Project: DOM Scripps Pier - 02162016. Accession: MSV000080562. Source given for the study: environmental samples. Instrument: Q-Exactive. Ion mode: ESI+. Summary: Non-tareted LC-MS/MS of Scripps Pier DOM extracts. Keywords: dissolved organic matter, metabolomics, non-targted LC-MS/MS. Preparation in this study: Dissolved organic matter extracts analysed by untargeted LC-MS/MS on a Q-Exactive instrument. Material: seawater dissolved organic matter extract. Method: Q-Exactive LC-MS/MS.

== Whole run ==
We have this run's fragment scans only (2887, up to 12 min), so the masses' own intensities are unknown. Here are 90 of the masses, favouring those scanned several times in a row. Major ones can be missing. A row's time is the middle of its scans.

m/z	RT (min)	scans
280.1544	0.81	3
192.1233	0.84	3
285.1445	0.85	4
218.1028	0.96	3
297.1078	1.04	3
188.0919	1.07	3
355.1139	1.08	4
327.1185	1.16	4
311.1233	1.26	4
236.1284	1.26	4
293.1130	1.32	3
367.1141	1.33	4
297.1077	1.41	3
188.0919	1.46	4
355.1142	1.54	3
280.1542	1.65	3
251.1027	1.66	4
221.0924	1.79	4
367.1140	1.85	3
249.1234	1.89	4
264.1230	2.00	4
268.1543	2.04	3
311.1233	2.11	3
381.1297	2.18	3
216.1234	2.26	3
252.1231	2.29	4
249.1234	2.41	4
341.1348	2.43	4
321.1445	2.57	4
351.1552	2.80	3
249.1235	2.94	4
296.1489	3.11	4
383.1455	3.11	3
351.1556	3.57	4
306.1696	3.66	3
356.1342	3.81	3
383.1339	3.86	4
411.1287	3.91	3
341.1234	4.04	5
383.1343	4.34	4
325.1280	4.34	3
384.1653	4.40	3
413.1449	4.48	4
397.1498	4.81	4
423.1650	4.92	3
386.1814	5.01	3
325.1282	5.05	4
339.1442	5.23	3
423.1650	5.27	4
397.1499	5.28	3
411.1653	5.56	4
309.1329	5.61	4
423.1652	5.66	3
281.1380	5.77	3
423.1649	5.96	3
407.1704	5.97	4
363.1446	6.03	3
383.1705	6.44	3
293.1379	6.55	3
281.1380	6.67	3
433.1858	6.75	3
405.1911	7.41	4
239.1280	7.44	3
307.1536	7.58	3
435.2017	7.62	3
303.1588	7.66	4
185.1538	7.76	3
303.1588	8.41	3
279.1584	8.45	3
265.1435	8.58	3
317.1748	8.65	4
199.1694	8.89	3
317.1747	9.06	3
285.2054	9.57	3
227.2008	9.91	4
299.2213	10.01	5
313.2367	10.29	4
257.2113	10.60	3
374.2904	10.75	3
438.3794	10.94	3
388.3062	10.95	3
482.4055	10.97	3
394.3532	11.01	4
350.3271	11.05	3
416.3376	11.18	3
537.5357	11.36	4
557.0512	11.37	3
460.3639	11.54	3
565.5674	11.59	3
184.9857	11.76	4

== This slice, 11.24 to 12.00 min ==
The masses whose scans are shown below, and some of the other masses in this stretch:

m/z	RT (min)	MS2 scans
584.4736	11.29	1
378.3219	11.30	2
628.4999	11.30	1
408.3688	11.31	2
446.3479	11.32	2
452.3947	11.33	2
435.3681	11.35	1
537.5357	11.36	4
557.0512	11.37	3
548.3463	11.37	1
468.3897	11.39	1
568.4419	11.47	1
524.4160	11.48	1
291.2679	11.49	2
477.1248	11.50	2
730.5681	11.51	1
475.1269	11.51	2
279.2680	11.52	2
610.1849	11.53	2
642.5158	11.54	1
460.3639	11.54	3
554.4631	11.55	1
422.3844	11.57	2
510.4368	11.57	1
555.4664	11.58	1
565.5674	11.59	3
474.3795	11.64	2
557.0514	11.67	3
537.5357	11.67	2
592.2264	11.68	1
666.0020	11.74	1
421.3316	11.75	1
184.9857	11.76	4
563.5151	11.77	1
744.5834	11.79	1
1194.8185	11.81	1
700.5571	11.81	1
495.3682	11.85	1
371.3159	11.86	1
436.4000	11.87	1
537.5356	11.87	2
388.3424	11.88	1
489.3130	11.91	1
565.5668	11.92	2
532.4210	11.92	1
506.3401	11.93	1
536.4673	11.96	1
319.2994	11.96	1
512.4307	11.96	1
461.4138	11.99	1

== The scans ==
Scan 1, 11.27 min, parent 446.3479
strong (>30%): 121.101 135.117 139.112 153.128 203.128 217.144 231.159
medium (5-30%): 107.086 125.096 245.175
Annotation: Likely formula C24H44O6 ([M+NH4]+, ion C24H48NO6+). Confidence 0.98.
Assigned peaks: m/z 107.086 C8H11+ | m/z 121.101 C9H13+ | m/z 125.096 C8H13O+ | m/z 135.117 C10H15+ | m/z 139.112 C9H15O+ | m/z 153.128 C10H17O+ | m/z 203.128 C10H19O4+ | m/z 217.144 C11H21O4+ | m/z 231.159 C12H23O4+ | m/z 245.175 C13H25O4+

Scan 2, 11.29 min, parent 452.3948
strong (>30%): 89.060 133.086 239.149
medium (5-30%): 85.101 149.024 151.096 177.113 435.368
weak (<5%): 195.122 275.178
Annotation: Likely CCCCCCCCCCCCCCOCCOCCOCCOCCOCCO or a close isomer (C24H50O6, [M+NH4]+). Confidence 0.74. Likely class: Organooxygen compounds.
Assigned peaks: m/z 85.101 C6H13+ | m/z 151.096 C6H15O4+ | m/z 195.122 C8H19O5+ | m/z 239.149 C10H23O6+ | m/z 435.368 C24H51O6+ loss of NH3

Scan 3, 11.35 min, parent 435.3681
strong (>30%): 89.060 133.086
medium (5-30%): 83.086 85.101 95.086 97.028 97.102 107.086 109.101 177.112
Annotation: Elutes with scan 2, and together they fit one molecule, C24H50O6, as [M+NH4]+ there and [M+H]+ here. [M+H]+ of C24H50O6; a weak lead is CCCCCCCCCCCCCCOCCOCCOCCOCCOCCO or something close to it. Confidence 0.50. Likely class: Organooxygen compounds.
Assigned peaks: m/z 83.086 C6H11+ | m/z 85.101 C6H13+ | m/z 95.086 C7H11+ | m/z 97.028 C5H5O2+ | m/z 97.102 C7H13+ | m/z 107.086 C8H11+ | m/z 109.101 C8H13+

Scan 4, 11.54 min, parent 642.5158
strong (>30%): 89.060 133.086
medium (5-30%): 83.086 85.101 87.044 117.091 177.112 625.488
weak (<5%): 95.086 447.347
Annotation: [M+NH4]+ of C33H68O10; a weak lead is CCCCCCCCCCCCCCCOCCOCCOCCOCCOCCOCCOCCOCCOCCO or something close to it. Confidence 0.50. Likely class: Organooxygen compounds.
Assigned peaks: m/z 83.086 C6H11+ | m/z 85.101 C6H13+ | m/z 87.044 C4H7O2+ | m/z 89.060 C4H9O2+ | m/z 95.086 C7H11+ | m/z 117.091 C6H13O2+ | m/z 133.086 C6H13O3+ | m/z 177.112 C8H17O4+ | m/z 625.488 C33H69O10+ loss of NH3

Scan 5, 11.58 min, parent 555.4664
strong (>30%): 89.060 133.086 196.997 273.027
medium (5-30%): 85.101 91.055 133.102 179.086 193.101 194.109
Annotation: Tentative composition C29H64NO8+. What was isolated is the M+1 isotope of that ion.

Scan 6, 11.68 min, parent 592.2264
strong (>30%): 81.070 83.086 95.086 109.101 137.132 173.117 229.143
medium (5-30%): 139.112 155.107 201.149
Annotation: Fragments with one fitting formula: 173.117 C9H17O3+, 155.107 C9H15O2+, 139.112 C9H15O+, 137.132 C10H17+, 109.101 C8H13+, 95.086 C7H11+, 83.086 C6H11+, 81.070 C6H9+.

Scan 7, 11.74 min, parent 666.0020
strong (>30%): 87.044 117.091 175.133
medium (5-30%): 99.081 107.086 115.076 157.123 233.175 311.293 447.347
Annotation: Fragments with one fitting formula: 157.123 C9H17O2+, 117.091 C6H13O2+, 115.076 C6H11O2+, 107.086 C8H11+, 99.081 C6H11O+, 87.044 C4H7O2+.

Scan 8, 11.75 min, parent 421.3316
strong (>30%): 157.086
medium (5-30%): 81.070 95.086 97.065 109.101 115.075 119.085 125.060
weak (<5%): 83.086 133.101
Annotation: Ion formula C26H45O4+; adduct and structure open. Confidence 0.95.
Assigned peaks: m/z 81.070 C6H9+ | m/z 83.086 C6H11+ | m/z 95.086 C7H11+ | m/z 97.065 C6H9O+ | m/z 109.101 C8H13+ | m/z 115.075 C6H11O2+ | m/z 119.085 C9H11+ | m/z 125.060 C7H9O2+ | m/z 157.086 C8H13O3+

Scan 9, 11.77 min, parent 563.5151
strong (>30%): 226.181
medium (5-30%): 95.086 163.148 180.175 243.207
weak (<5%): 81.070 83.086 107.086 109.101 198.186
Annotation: Tentative composition C35H67N2O3+. Confidence 0.65.
Candidates for C35H66N2O3 [M+H]+, with the chance of each: CCCCCCCCC=CCCCCCCCCCCCC(=O)NC(=O)CCCCCCCCCCCC(N)=O (in silico), p=18% | not listed, p=82%
Assigned peaks: m/z 95.086 C7H11+ | m/z 163.148 C12H19+ | m/z 180.175 C12H22N+ | m/z 226.181 C13H24NO2+ | m/z 243.207 C13H27N2O2+

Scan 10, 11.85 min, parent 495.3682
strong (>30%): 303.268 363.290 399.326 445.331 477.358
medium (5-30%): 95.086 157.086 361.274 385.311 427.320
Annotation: Likely formula C29H50O6 ([M+H]+, ion C29H51O6+). Confidence 0.95.
Assigned peaks: m/z 95.086 C7H11+ | m/z 157.086 C8H13O3+ | m/z 303.268 C21H35O+ loss of C8H16O5 | m/z 361.274 C23H37O3+ loss of C6H14O3 | m/z 363.290 C23H39O3+ loss of C6H12O3 | m/z 385.311 C26H41O2+ | m/z 399.326 C27H43O2+ | m/z 427.320 C28H43O3+ | m/z 445.331 C28H45O4+ | m/z 477.358 C29H49O5+ loss of H2O

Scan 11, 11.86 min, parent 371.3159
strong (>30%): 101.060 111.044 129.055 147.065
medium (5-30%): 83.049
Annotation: Putatively Di(2-ethylhexyl) adipate (C22H42O4, [M+H]+): CCCCC(CC)COC(=O)CCCCC(=O)OCC(CC)CCCC. Belongs to Fatty Acyls.
Assigned peaks: m/z 83.049 C5H7O+ | m/z 101.060 C5H9O2+ | m/z 111.044 C6H7O2+ | m/z 129.055 C6H9O3+ | m/z 147.065 C6H11O4+

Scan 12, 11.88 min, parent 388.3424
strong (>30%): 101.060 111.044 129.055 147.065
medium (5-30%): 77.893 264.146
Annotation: Comes out with scan 11, and together they fit one molecule, C22H42O4, as [M+H]+ there and [M+NH4]+ here. The ion is then C22H46NO4+.
Assigned peaks: m/z 101.060 C5H9O2+ | m/z 111.044 C6H7O2+ | m/z 129.055 C6H9O3+ | m/z 147.065 C6H11O4+

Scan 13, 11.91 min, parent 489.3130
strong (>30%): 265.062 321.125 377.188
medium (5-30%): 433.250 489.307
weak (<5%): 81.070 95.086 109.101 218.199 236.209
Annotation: Likely formula C29H45O4P ([M+H]+, ion C29H46O4P+). Confidence 0.94. Likely class: Organic phosphoric acids and derivatives.
Assigned peaks: m/z 95.086 C7H11+ | m/z 109.101 C8H13+ | m/z 265.062 C13H14O4P+ | m/z 321.125 C17H22O4P+ loss of C12H24 | m/z 377.188 C21H30O4P+ loss of C8H16 | m/z 433.250 C25H38O4P+ loss of C4H8

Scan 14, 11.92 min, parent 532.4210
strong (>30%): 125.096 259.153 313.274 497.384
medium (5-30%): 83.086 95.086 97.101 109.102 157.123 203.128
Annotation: Likely formula C29H54O7 ([M+NH4]+, ion C29H58NO7+). Confidence 0.97. Likely class: Glycerolipids.
Candidates for C29H54O7 [M+NH4]+, with the chance of each: CCCCCCCCCCCCCCCC(=O)OCC(CO)OC(=O)CCCCCCCC(=O)OC (in silico), p=5% | CCCCCCCCCCCCCCCC(=O)OC(CO)COC(=O)CCCCCCCC(=O)OC (in silico), p=5% | not listed, p=90%
Assigned peaks: m/z 83.086 C6H11+ | m/z 95.086 C7H11+ | m/z 97.101 C7H13+ | m/z 109.102 C8H13+ | m/z 125.096 C8H13O+ | m/z 157.123 C9H17O2+ | m/z 203.128 C10H19O4+ | m/z 313.274 C19H37O3+ | m/z 497.384 C29H53O6+ loss of H2O + NH3

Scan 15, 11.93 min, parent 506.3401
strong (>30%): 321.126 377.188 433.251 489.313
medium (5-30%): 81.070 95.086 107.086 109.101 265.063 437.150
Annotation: Elutes with scan 13, and the two masses fit one molecule, C29H45O4P, as [M+H]+ there and [M+NH4]+ here. Tentatively bis(2,4-ditert-butylphenyl) methyl phosphate, COP(=O)(Oc1ccc(C(C)(C)C)cc1C(C)(C)C)Oc1ccc(C(C)(C)C)cc1C(C)(C)C (C29H45O4P, [M+NH4]+). Confidence 0.63.
Candidates for C29H45O4P [M+NH4]+, with the chance of each: bis(2,4-ditert-butylphenyl) methyl phosphate, COP(=O)(Oc1ccc(C(C)(C)C)cc1C(C)(C)C)Oc1ccc(C(C)(C)C)cc1C(C)(C)C, p=63% | not listed, p=37%
Assigned peaks: m/z 81.070 C6H9+ | m/z 95.086 C7H11+ | m/z 107.086 C8H11+ | m/z 109.101 C8H13+ | m/z 265.063 C13H14O4P+ | m/z 321.126 C17H22O4P+ loss of C12H27N | m/z 377.188 C21H30O4P+ loss of C8H19N | m/z 433.251 C25H38O4P+ loss of C4H11N | m/z 489.313 C29H46O4P+ loss of NH3

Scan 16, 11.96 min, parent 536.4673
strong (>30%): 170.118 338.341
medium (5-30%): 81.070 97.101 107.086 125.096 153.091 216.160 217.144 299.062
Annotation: Tentative composition C33H62NO4+. Confidence 0.70.
Assigned peaks: m/z 81.070 C6H9+ | m/z 97.101 C7H13+ | m/z 107.086 C8H11+ | m/z 125.096 C8H13O+ | m/z 153.091 C9H13O2+ | m/z 170.118 C9H16NO2+ | m/z 216.160 C11H22NO3+ | m/z 217.144 C11H21O4+ | m/z 338.341 C22H44NO+ loss of C11H18O3

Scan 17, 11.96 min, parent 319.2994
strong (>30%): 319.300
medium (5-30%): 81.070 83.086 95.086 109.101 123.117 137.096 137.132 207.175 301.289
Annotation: Ion formula C22H39O+; adduct and structure open. Confidence 1.00.
Assigned peaks: m/z 81.070 C6H9+ | m/z 83.086 C6H11+ | m/z 95.086 C7H11+ | m/z 109.101 C8H13+ | m/z 123.117 C9H15+ loss of C13H24O | m/z 137.096 C9H13O+ loss of C13H26 | m/z 137.132 C10H17+ loss of C12H22O | m/z 207.175 C14H23O+ loss of C8H16 | m/z 301.289 C22H37+ loss of H2O | m/z 319.300 C22H39O+ (precursor)

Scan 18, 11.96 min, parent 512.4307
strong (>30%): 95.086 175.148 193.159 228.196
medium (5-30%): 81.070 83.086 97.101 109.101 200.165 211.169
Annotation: Tentative composition C30H58NO5+. Confidence 0.88.
Assigned peaks: m/z 81.070 C6H9+ | m/z 83.086 C6H11+ | m/z 95.086 C7H11+ | m/z 97.101 C7H13+ | m/z 109.101 C8H13+ | m/z 175.148 C13H19+ | m/z 193.159 C13H21O+ | m/z 200.165 C11H22NO2+ | m/z 211.169 C13H23O2+ | m/z 228.196 C13H26NO2+

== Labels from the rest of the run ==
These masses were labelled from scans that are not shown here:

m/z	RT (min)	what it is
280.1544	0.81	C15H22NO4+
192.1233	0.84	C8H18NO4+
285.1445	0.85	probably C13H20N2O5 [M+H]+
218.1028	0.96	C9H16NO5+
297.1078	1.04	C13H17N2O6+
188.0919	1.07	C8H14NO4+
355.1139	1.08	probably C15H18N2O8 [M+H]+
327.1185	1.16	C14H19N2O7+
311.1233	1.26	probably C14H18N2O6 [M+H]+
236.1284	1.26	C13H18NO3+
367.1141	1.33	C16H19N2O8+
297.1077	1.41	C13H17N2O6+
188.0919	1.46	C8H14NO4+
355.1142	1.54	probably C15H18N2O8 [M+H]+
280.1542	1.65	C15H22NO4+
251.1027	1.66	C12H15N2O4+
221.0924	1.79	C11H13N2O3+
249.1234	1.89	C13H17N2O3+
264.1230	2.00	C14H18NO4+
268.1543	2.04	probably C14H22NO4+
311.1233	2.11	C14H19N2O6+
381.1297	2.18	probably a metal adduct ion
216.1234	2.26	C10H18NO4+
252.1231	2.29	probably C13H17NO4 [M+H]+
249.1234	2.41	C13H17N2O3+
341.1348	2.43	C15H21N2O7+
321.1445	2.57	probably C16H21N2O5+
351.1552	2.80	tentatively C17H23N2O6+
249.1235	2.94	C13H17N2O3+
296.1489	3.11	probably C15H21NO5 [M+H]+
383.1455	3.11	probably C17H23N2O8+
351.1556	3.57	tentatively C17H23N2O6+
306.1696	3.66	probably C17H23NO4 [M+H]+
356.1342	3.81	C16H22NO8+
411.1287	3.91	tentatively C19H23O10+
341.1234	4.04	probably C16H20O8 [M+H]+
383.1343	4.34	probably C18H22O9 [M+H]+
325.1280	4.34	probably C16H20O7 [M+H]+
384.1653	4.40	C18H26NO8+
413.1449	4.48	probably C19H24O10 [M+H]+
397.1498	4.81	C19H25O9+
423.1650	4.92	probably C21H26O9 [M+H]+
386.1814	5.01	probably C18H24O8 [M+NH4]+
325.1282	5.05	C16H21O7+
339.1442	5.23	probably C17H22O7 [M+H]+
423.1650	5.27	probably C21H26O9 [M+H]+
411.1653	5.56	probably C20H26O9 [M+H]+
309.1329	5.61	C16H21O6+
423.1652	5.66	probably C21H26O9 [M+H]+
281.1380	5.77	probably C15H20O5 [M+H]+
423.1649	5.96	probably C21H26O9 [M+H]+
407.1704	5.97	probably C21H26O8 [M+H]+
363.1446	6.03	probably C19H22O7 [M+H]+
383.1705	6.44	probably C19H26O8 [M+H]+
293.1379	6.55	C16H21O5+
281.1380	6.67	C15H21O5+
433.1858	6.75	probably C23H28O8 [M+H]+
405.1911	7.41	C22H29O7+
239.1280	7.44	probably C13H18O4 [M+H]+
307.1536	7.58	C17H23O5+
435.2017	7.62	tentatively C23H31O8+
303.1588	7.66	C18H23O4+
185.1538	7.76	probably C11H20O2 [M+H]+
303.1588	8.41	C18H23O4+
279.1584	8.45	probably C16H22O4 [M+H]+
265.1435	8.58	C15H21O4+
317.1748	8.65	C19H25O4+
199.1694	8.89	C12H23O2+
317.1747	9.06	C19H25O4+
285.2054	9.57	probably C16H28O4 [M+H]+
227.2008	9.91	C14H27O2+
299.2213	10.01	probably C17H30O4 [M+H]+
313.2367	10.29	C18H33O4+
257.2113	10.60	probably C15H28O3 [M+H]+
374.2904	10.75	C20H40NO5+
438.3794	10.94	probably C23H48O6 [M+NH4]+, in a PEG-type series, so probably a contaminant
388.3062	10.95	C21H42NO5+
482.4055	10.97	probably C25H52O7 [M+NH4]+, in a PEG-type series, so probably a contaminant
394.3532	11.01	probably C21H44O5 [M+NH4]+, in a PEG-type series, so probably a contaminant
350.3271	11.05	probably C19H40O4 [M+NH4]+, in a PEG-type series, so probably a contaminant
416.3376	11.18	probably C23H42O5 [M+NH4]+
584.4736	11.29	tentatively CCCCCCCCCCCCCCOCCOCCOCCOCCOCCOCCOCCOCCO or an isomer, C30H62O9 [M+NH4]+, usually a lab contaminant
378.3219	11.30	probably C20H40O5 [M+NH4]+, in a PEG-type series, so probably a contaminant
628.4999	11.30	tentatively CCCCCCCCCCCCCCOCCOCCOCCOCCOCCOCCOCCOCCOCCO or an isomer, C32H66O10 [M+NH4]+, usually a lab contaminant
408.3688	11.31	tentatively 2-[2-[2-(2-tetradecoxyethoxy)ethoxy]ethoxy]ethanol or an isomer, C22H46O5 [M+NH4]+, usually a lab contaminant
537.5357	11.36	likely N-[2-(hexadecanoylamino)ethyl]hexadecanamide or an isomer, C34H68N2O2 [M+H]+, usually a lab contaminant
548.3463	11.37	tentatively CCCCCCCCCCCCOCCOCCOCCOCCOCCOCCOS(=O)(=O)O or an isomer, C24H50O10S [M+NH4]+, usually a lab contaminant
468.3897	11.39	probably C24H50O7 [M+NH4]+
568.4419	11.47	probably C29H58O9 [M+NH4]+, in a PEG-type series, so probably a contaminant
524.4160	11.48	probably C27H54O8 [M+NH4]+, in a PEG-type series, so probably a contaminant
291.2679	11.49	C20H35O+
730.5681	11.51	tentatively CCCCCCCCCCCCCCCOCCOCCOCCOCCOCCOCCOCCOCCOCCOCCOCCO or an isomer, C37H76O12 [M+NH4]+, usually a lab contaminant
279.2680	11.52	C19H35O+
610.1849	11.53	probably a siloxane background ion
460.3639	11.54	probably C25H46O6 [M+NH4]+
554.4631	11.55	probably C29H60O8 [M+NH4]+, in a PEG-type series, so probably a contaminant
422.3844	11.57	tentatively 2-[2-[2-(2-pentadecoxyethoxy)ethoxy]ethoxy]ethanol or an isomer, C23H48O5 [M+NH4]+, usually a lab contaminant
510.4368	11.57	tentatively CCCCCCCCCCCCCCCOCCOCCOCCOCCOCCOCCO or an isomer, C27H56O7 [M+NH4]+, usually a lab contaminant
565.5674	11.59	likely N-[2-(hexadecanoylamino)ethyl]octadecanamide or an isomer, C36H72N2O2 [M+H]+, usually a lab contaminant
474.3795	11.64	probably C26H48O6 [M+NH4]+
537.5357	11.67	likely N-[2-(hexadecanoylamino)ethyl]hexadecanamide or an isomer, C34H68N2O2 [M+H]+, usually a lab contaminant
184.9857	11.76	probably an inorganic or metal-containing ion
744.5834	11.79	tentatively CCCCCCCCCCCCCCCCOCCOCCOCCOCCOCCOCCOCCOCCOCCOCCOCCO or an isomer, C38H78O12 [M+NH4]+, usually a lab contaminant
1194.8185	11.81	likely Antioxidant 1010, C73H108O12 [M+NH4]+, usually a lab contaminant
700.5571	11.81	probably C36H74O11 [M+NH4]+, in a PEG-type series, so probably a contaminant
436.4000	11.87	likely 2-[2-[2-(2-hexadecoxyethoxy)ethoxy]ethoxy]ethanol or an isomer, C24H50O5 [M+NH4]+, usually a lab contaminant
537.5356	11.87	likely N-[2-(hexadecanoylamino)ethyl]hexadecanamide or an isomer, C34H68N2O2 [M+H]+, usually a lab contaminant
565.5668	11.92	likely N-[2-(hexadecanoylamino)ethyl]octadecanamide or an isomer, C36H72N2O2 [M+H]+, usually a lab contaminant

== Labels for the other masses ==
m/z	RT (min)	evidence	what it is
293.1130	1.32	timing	probably [M+H-H2O]+ of the molecule that gives 311.1233 (C14H18N2O6)
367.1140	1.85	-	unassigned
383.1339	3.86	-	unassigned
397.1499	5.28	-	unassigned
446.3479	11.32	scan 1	probably C24H44O6 [M+NH4]+
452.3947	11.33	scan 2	likely CCCCCCCCCCCCCCOCCOCCOCCOCCOCCO or an isomer, C24H50O6 [M+NH4]+, usually a lab contaminant
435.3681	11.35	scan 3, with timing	probably [M+H]+ of the molecule that gives 452.3947 (likely CCCCCCCCCCCCCCOCCOCCOCCOCCOCCO or an isomer), usually a lab contaminant
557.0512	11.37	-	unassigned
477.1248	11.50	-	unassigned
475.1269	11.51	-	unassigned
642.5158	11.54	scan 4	tentatively CCCCCCCCCCCCCCCOCCOCCOCCOCCOCCOCCOCCOCCOCCO or an isomer, C33H68O10 [M+NH4]+, usually a lab contaminant
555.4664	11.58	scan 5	perhaps an isotope peak of C29H64NO8+
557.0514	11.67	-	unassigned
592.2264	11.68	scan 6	unassigned
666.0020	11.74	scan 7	unassigned
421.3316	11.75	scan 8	C26H45O4+
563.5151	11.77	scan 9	tentatively C35H67N2O3+
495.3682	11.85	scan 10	probably C29H50O6 [M+H]+
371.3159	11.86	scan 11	putatively Di(2-ethylhexyl) adipate, C22H42O4 [M+H]+, usually a lab contaminant
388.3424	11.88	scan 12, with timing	probably [M+NH4]+ of the molecule that gives 371.3159 (putatively Di(2-ethylhexyl) adipate), usually a lab contaminant
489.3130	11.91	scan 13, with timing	probably [M+H]+ of the molecule that gives 506.3401 (tentatively bis(2,4-ditert-butylphenyl) methyl phosphate), usually a lab contaminant
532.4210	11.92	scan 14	probably C29H54O7 [M+NH4]+
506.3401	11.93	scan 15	tentatively bis(2,4-ditert-butylphenyl) methyl phosphate, C29H45O4P [M+NH4]+, usually a lab contaminant
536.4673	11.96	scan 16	tentatively C33H62NO4+
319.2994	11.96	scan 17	C22H39O+
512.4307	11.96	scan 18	tentatively C30H58NO5+
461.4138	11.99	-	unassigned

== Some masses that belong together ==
- At 1.26 min, 2 masses probably come from one molecule, C14H18N2O6: 311.1233 [M+H]+ and 293.1130 [M+H-H2O]+.
- At 11.33 min, 2 masses probably come from one molecule, likely CCCCCCCCCCCCCCOCCOCCOCCOCCOCCO or an isomer (C24H50O6), usually a lab contaminant: 452.3947 [M+NH4]+ and 435.3681 [M+H]+.
- At 11.86 min, 2 masses probably come from one molecule, putatively Di(2-ethylhexyl) adipate (C22H42O4), usually a lab contaminant: 371.3159 [M+H]+ and 388.3424 [M+NH4]+.
- At 11.93 min, 2 masses probably come from one molecule, tentatively bis(2,4-ditert-butylphenyl) methyl phosphate (C29H45O4P), usually a lab contaminant: 506.3401 [M+NH4]+ and 489.3130 [M+H]+.